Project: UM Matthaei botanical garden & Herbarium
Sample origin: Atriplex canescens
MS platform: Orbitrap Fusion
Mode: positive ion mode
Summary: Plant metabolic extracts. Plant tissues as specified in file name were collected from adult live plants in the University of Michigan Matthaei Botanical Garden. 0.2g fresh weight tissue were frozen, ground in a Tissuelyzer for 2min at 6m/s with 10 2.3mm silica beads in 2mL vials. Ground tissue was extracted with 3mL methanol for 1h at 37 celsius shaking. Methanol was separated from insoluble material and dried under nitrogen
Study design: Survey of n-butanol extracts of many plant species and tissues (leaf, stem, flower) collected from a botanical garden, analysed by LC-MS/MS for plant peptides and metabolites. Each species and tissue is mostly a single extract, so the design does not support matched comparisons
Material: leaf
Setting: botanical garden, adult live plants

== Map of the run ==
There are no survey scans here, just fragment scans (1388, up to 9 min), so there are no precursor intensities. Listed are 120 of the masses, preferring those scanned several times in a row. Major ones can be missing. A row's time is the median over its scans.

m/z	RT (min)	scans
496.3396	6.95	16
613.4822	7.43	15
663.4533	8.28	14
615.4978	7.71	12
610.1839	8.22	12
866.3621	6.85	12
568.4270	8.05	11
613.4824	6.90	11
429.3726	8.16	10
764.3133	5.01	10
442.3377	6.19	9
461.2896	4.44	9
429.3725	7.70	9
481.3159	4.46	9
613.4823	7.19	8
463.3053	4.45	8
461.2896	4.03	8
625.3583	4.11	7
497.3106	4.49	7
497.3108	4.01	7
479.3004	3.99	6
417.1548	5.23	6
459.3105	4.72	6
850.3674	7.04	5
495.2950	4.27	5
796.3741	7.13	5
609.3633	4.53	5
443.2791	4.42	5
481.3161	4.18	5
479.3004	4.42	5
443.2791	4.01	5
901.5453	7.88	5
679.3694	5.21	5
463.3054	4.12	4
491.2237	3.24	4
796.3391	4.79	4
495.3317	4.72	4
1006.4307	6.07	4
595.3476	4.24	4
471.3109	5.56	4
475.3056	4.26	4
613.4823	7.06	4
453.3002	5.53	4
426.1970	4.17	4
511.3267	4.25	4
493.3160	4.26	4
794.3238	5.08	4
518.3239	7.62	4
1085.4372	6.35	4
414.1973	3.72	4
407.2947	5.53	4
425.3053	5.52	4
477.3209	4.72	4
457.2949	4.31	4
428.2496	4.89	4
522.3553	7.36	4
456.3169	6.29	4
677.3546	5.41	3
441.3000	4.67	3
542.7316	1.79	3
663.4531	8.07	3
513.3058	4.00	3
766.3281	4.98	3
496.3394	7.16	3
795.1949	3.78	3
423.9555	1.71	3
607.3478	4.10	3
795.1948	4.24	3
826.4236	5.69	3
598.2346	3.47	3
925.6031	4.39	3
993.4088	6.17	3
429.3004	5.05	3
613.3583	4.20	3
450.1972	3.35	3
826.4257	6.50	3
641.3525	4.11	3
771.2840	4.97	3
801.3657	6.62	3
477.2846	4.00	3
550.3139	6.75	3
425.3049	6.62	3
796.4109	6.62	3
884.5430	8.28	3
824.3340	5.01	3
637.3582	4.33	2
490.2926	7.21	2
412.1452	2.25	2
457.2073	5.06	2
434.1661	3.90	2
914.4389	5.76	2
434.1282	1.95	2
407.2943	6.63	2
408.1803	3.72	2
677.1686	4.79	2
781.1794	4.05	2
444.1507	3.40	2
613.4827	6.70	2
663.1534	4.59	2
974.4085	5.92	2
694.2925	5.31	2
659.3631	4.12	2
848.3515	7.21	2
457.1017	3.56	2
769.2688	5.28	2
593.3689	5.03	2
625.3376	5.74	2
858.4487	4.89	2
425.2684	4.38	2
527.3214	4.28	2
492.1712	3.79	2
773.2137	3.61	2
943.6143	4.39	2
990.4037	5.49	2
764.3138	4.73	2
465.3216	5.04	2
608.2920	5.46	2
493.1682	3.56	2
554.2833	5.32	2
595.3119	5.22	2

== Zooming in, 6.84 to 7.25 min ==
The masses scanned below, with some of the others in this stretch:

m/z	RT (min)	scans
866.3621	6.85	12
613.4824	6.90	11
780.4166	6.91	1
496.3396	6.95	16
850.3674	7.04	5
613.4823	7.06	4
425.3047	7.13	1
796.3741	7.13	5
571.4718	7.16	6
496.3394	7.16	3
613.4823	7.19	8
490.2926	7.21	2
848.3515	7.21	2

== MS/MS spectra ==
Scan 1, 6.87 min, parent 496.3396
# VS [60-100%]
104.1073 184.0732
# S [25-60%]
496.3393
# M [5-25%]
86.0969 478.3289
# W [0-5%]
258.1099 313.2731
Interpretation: Lipid: LPC 16:0 (C24H50NO7P, [M+H]+). The spectrum gives chain length, not branching or attachment site.
Annotated peaks:
  496.3393 = C24H51NO7P+ precursor
  478.3289 = C24H49NO6P+ (loss of H2O)
  184.0732 = C5H15NO4P+
  104.1073 = C5H14NO+
  86.0969 = C5H12N+

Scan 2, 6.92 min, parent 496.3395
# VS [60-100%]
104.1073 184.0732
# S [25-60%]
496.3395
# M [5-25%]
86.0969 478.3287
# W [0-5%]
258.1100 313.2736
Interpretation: lysophosphatidylcholine; LPC 16:0; C24H50NO7P; [M+H]+. Branching and the place of the chain on the backbone are not determined.
Annotated peaks:
  496.3395 = C24H51NO7P+ precursor
  478.3287 = C24H49NO6P+ (loss of H2O)
  184.0732 = C5H15NO4P+
  104.1073 = C5H14NO+
  86.0969 = C5H12N+

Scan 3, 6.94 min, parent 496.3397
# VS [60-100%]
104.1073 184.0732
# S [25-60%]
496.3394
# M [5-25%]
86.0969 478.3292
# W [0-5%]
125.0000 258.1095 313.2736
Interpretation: [M+H]+ of LPC 16:0, C24H50NO7P (rule-based lipid annotation). Branching and the place of the chain on the backbone are not determined.
Annotated peaks:
  496.3394 = C24H51NO7P+ precursor
  478.3292 = C24H49NO6P+ (loss of H2O)
  184.0732 = C5H15NO4P+
  104.1073 = C5H14NO+
  86.0969 = C5H12N+

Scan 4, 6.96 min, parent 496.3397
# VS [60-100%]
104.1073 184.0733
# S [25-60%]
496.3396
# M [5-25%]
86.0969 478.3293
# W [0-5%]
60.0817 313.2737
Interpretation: [M+H]+ of LPC 16:0, C24H50NO7P (rule-based lipid annotation).
Annotated peaks:
  496.3396 = C24H51NO7P+ precursor
  478.3293 = C24H49NO6P+ (loss of H2O)
  184.0733 = C5H15NO4P+
  104.1073 = C5H14NO+
  86.0969 = C5H12N+

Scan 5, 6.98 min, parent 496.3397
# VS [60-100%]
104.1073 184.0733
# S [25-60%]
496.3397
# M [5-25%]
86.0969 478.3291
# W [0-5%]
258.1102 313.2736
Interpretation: Level 3: LPC 16:0 | C24H50NO7P | [M+H]+.
Annotated peaks:
  496.3397 = C24H51NO7P+ precursor
  478.3291 = C24H49NO6P+ (loss of H2O)
  184.0733 = C5H15NO4P+
  104.1073 = C5H14NO+
  86.0969 = C5H12N+

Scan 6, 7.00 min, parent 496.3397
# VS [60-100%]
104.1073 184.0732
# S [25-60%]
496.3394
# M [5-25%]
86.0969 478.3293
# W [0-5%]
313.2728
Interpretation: Fragments are those of a lysophosphatidylcholine. Mass fits LPC 16:0, C24H50NO7P, as [M+H]+. Branching and the place of the chain on the backbone are not determined.
Annotated peaks:
  496.3394 = C24H51NO7P+ precursor
  478.3293 = C24H49NO6P+ (loss of H2O)
  184.0732 = C5H15NO4P+
  104.1073 = C5H14NO+
  86.0969 = C5H12N+

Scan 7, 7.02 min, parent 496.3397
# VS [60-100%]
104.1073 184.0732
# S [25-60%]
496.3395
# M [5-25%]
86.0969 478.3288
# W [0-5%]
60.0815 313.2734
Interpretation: lysophosphatidylcholine; LPC 16:0; C24H50NO7P; [M+H]+. The spectrum gives chain length, not branching or attachment site.
Annotated peaks:
  496.3395 = C24H51NO7P+ precursor
  478.3288 = C24H49NO6P+ (loss of H2O)
  184.0732 = C5H15NO4P+
  104.1073 = C5H14NO+
  86.0969 = C5H12N+

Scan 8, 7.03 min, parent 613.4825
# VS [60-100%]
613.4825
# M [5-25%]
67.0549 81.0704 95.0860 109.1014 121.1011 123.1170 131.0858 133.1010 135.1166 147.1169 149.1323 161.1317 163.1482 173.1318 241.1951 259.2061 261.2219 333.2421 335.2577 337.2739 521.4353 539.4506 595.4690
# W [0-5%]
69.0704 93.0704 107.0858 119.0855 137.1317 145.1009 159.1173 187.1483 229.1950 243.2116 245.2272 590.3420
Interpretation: Ion C39H65O5+, likely [M+H]+ of C39H64O5; structure open. (p = 0.96). Class: Glycerolipids.
Annotated peaks:
  613.4825 = C39H65O5+ precursor
  521.4353 = C36H57O2+ (loss of C3H8O3)
  337.2739 = C21H37O3+
  335.2577 = C21H35O3+
  333.2421 = C21H33O3+
  261.2219 = C18H29O+
  259.2061 = C18H27O+
  245.2272 = C18H29+
  243.2116 = C18H27+
  241.1951 = C18H25+
  229.1950 = C17H25+
  187.1483 = C14H19+
  173.1318 = C13H17+
  163.1482 = C12H19+
  161.1317 = C12H17+
  159.1173 = C12H15+
  149.1323 = C11H17+
  147.1169 = C11H15+
  145.1009 = C11H13+
  137.1317 = C10H17+
  135.1166 = C10H15+
  133.1010 = C10H13+
  131.0858 = C10H11+
  123.1170 = C9H15+
  121.1011 = C9H13+
  119.0855 = C9H11+
  109.1014 = C8H13+
  107.0858 = C8H11+
  95.0860 = C7H11+
  93.0704 = C7H9+
  81.0704 = C6H9+
  69.0704 = C5H9+
  67.0549 = C5H7+

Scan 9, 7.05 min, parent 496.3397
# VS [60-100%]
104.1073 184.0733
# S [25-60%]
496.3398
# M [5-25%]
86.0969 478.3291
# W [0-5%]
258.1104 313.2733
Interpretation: lysophosphatidylcholine; LPC 16:0; C24H50NO7P; [M+H]+. The spectrum gives chain length, not branching or attachment site.
Annotated peaks:
  496.3398 = C24H51NO7P+ precursor
  478.3291 = C24H49NO6P+ (loss of H2O)
  184.0733 = C5H15NO4P+
  104.1073 = C5H14NO+
  86.0969 = C5H12N+

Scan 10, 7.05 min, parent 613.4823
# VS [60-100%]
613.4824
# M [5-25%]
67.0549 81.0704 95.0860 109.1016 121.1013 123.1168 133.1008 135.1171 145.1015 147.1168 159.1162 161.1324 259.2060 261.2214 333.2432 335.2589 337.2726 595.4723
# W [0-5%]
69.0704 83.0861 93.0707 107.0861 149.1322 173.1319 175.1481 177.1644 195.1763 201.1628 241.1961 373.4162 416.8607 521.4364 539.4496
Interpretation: The ion is C39H65O5+. (p = 1.00).
Annotated peaks:
  613.4824 = C39H65O5+ precursor
  595.4723 = C39H63O4+ (loss of H2O)
  521.4364 = C36H57O2+ (loss of C3H8O3)
  337.2726 = C21H37O3+
  335.2589 = C21H35O3+
  333.2432 = C21H33O3+
  261.2214 = C18H29O+
  259.2060 = C18H27O+
  241.1961 = C18H25+
  177.1644 = C13H21+
  175.1481 = C13H19+
  173.1319 = C13H17+
  161.1324 = C12H17+
  159.1162 = C12H15+
  149.1322 = C11H17+
  147.1168 = C11H15+
  145.1015 = C11H13+
  135.1171 = C10H15+
  133.1008 = C10H13+
  123.1168 = C9H15+
  121.1013 = C9H13+
  109.1016 = C8H13+
  107.0861 = C8H11+
  95.0860 = C7H11+
  93.0707 = C7H9+
  83.0861 = C6H11+
  81.0704 = C6H9+
  69.0704 = C5H9+
  67.0549 = C5H7+

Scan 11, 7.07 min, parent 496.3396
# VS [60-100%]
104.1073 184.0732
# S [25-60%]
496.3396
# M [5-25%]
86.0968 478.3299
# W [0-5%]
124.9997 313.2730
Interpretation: LPC 16:0, C24H50NO7P, [M+H]+; lysophosphatidylcholine by its class-specific fragments.
Annotated peaks:
  496.3396 = C24H51NO7P+ precursor
  478.3299 = C24H49NO6P+ (loss of H2O)
  184.0732 = C5H15NO4P+
  104.1073 = C5H14NO+
  86.0968 = C5H12N+

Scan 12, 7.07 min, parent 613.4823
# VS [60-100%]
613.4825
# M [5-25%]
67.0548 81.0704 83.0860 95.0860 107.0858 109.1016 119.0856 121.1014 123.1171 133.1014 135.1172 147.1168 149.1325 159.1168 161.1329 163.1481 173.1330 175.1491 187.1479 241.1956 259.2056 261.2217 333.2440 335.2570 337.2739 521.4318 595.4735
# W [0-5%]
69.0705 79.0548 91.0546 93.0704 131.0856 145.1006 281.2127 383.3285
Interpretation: The ion is C39H65O5+. (p = 1.00). Class: Glycerolipids.
Annotated peaks:
  613.4825 = C39H65O5+ precursor
  595.4735 = C39H63O4+ (loss of H2O)
  337.2739 = C21H37O3+
  335.2570 = C21H35O3+
  333.2440 = C21H33O3+
  281.2127 = C17H29O3+
  261.2217 = C18H29O+
  259.2056 = C18H27O+
  241.1956 = C18H25+
  187.1479 = C14H19+
  175.1491 = C13H19+
  173.1330 = C13H17+
  163.1481 = C12H19+
  161.1329 = C12H17+
  159.1168 = C12H15+
  149.1325 = C11H17+
  147.1168 = C11H15+
  145.1006 = C11H13+
  135.1172 = C10H15+
  133.1014 = C10H13+
  131.0856 = C10H11+
  123.1171 = C9H15+
  121.1014 = C9H13+
  119.0856 = C9H11+
  109.1016 = C8H13+
  107.0858 = C8H11+
  95.0860 = C7H11+
  93.0704 = C7H9+
  91.0546 = C7H7+
  83.0860 = C6H11+
  81.0704 = C6H9+
  79.0548 = C6H7+
  69.0705 = C5H9+
  67.0548 = C5H7+

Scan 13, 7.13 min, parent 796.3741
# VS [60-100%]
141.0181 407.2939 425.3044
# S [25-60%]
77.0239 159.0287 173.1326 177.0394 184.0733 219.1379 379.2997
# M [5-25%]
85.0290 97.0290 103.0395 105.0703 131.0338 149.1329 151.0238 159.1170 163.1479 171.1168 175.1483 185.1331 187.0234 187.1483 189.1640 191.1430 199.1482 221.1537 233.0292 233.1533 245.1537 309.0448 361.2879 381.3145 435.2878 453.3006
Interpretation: Ion C39H58NO16+, likely [M+NH4]+ of C39H54O16; structure open. (p = 0.97).
Annotated peaks:
  453.3006 = C29H41O4+
  435.2878 = C29H39O3+
  425.3044 = C28H41O3+
  407.2939 = C28H39O2+
  381.3145 = C27H41O+
  379.2997 = C27H39O+
  361.2879 = C27H37+
  309.0448 = C10H13O11+
  245.1537 = C16H21O2+
  233.1533 = C15H21O2+
  233.0292 = C8H9O8+
  221.1537 = C14H21O2+
  219.1379 = C14H19O2+
  199.1482 = C15H19+
  191.1430 = C13H19O+
  189.1640 = C14H21+
  187.1483 = C14H19+
  187.0234 = C7H7O6+
  185.1331 = C14H17+
  177.0394 = C6H9O6+
  175.1483 = C13H19+
  173.1326 = C13H17+
  171.1168 = C13H15+
  163.1479 = C12H19+
  159.1170 = C12H15+
  159.0287 = C6H7O5+
  151.0238 = C4H7O6+
  149.1329 = C11H17+
  141.0181 = C6H5O4+
  131.0338 = C5H7O4+
  105.0703 = C8H9+
  103.0395 = C4H7O3+
  97.0290 = C5H5O2+
  85.0290 = C4H5O2+
  77.0239 = C2H5O3+

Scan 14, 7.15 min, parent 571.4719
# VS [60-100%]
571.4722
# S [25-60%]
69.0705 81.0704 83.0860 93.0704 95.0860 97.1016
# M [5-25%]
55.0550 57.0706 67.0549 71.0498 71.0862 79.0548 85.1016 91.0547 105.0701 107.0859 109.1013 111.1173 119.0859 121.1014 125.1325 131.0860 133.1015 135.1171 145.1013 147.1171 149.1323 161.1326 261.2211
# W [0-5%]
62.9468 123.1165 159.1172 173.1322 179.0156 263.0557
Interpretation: The ion is C37H63O4+. (p = 0.99). Class: Glycerolipids.
Annotated peaks:
  571.4722 = C37H63O4+ precursor
  261.2211 = C18H29O+
  173.1322 = C13H17+
  161.1326 = C12H17+
  159.1172 = C12H15+
  149.1323 = C11H17+
  147.1171 = C11H15+
  145.1013 = C11H13+
  135.1171 = C10H15+
  133.1015 = C10H13+
  131.0860 = C10H11+
  125.1325 = C9H17+
  123.1165 = C9H15+
  121.1014 = C9H13+
  119.0859 = C9H11+
  111.1173 = C8H15+
  109.1013 = C8H13+
  107.0859 = C8H11+
  105.0701 = C8H9+
  97.1016 = C7H13+
  95.0860 = C7H11+
  93.0704 = C7H9+
  91.0547 = C7H7+
  85.1016 = C6H13+
  83.0860 = C6H11+
  81.0704 = C6H9+
  79.0548 = C6H7+
  71.0862 = C5H11+
  71.0498 = C4H7O+
  69.0705 = C5H9+
  67.0549 = C5H7+
  57.0706 = C4H9+
  55.0550 = C4H7+

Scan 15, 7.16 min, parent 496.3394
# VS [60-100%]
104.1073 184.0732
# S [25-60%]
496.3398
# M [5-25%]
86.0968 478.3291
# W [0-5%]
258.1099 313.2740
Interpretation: LPC 16:0, C24H50NO7P, [M+H]+; lysophosphatidylcholine by its class-specific fragments.
Annotated peaks:
  496.3398 = C24H51NO7P+ precursor
  478.3291 = C24H49NO6P+ (loss of H2O)
  184.0732 = C5H15NO4P+
  104.1073 = C5H14NO+
  86.0968 = C5H12N+

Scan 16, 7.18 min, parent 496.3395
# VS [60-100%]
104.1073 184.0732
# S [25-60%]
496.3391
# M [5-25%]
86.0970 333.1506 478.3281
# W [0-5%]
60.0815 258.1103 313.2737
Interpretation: Lipid: LPC 16:0 (C24H50NO7P, [M+H]+).
Annotated peaks:
  496.3391 = C24H51NO7P+ precursor
  478.3281 = C24H49NO6P+ (loss of H2O)
  184.0732 = C5H15NO4P+
  104.1073 = C5H14NO+
  86.0970 = C5H12N+

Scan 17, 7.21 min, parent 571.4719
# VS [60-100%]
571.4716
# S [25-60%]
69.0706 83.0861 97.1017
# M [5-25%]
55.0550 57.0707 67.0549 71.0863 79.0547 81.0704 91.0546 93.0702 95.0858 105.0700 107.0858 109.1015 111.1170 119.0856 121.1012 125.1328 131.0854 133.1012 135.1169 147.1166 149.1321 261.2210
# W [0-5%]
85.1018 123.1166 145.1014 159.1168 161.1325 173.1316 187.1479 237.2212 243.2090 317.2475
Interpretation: The ion is C37H63O4+. (p = 0.99). Class: Glycerolipids.
Annotated peaks:
  571.4716 = C37H63O4+ precursor
  317.2475 = C21H33O2+
  261.2210 = C18H29O+
  237.2212 = C16H29O+
  187.1479 = C14H19+
  161.1325 = C12H17+
  159.1168 = C12H15+
  149.1321 = C11H17+
  147.1166 = C11H15+
  145.1014 = C11H13+
  135.1169 = C10H15+
  133.1012 = C10H13+
  131.0854 = C10H11+
  125.1328 = C9H17+
  123.1166 = C9H15+
  121.1012 = C9H13+
  119.0856 = C9H11+
  111.1170 = C8H15+
  109.1015 = C8H13+
  107.0858 = C8H11+
  105.0700 = C8H9+
  97.1017 = C7H13+
  95.0858 = C7H11+
  93.0702 = C7H9+
  91.0546 = C7H7+
  85.1018 = C6H13+
  83.0861 = C6H11+
  81.0704 = C6H9+
  79.0547 = C6H7+
  71.0863 = C5H11+
  69.0706 = C5H9+
  67.0549 = C5H7+
  57.0707 = C4H9+
  55.0550 = C4H7+

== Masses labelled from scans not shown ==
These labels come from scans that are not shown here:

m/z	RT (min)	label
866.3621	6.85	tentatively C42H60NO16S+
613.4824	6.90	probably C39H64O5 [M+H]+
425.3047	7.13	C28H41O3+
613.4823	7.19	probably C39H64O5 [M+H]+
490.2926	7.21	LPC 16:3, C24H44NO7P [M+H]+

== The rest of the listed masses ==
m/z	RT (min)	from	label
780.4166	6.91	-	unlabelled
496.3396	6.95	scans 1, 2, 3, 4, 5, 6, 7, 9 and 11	LPC 16:0, C24H50NO7P [M+H]+
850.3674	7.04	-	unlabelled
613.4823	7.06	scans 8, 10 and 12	probably C39H64O5 [M+H]+
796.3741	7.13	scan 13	probably C39H54O16 [M+NH4]+
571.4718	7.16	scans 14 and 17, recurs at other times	C37H63O4+ (perhaps background, or a peak's tail)
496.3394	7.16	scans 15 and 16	LPC 16:0, C24H50NO7P [M+H]+
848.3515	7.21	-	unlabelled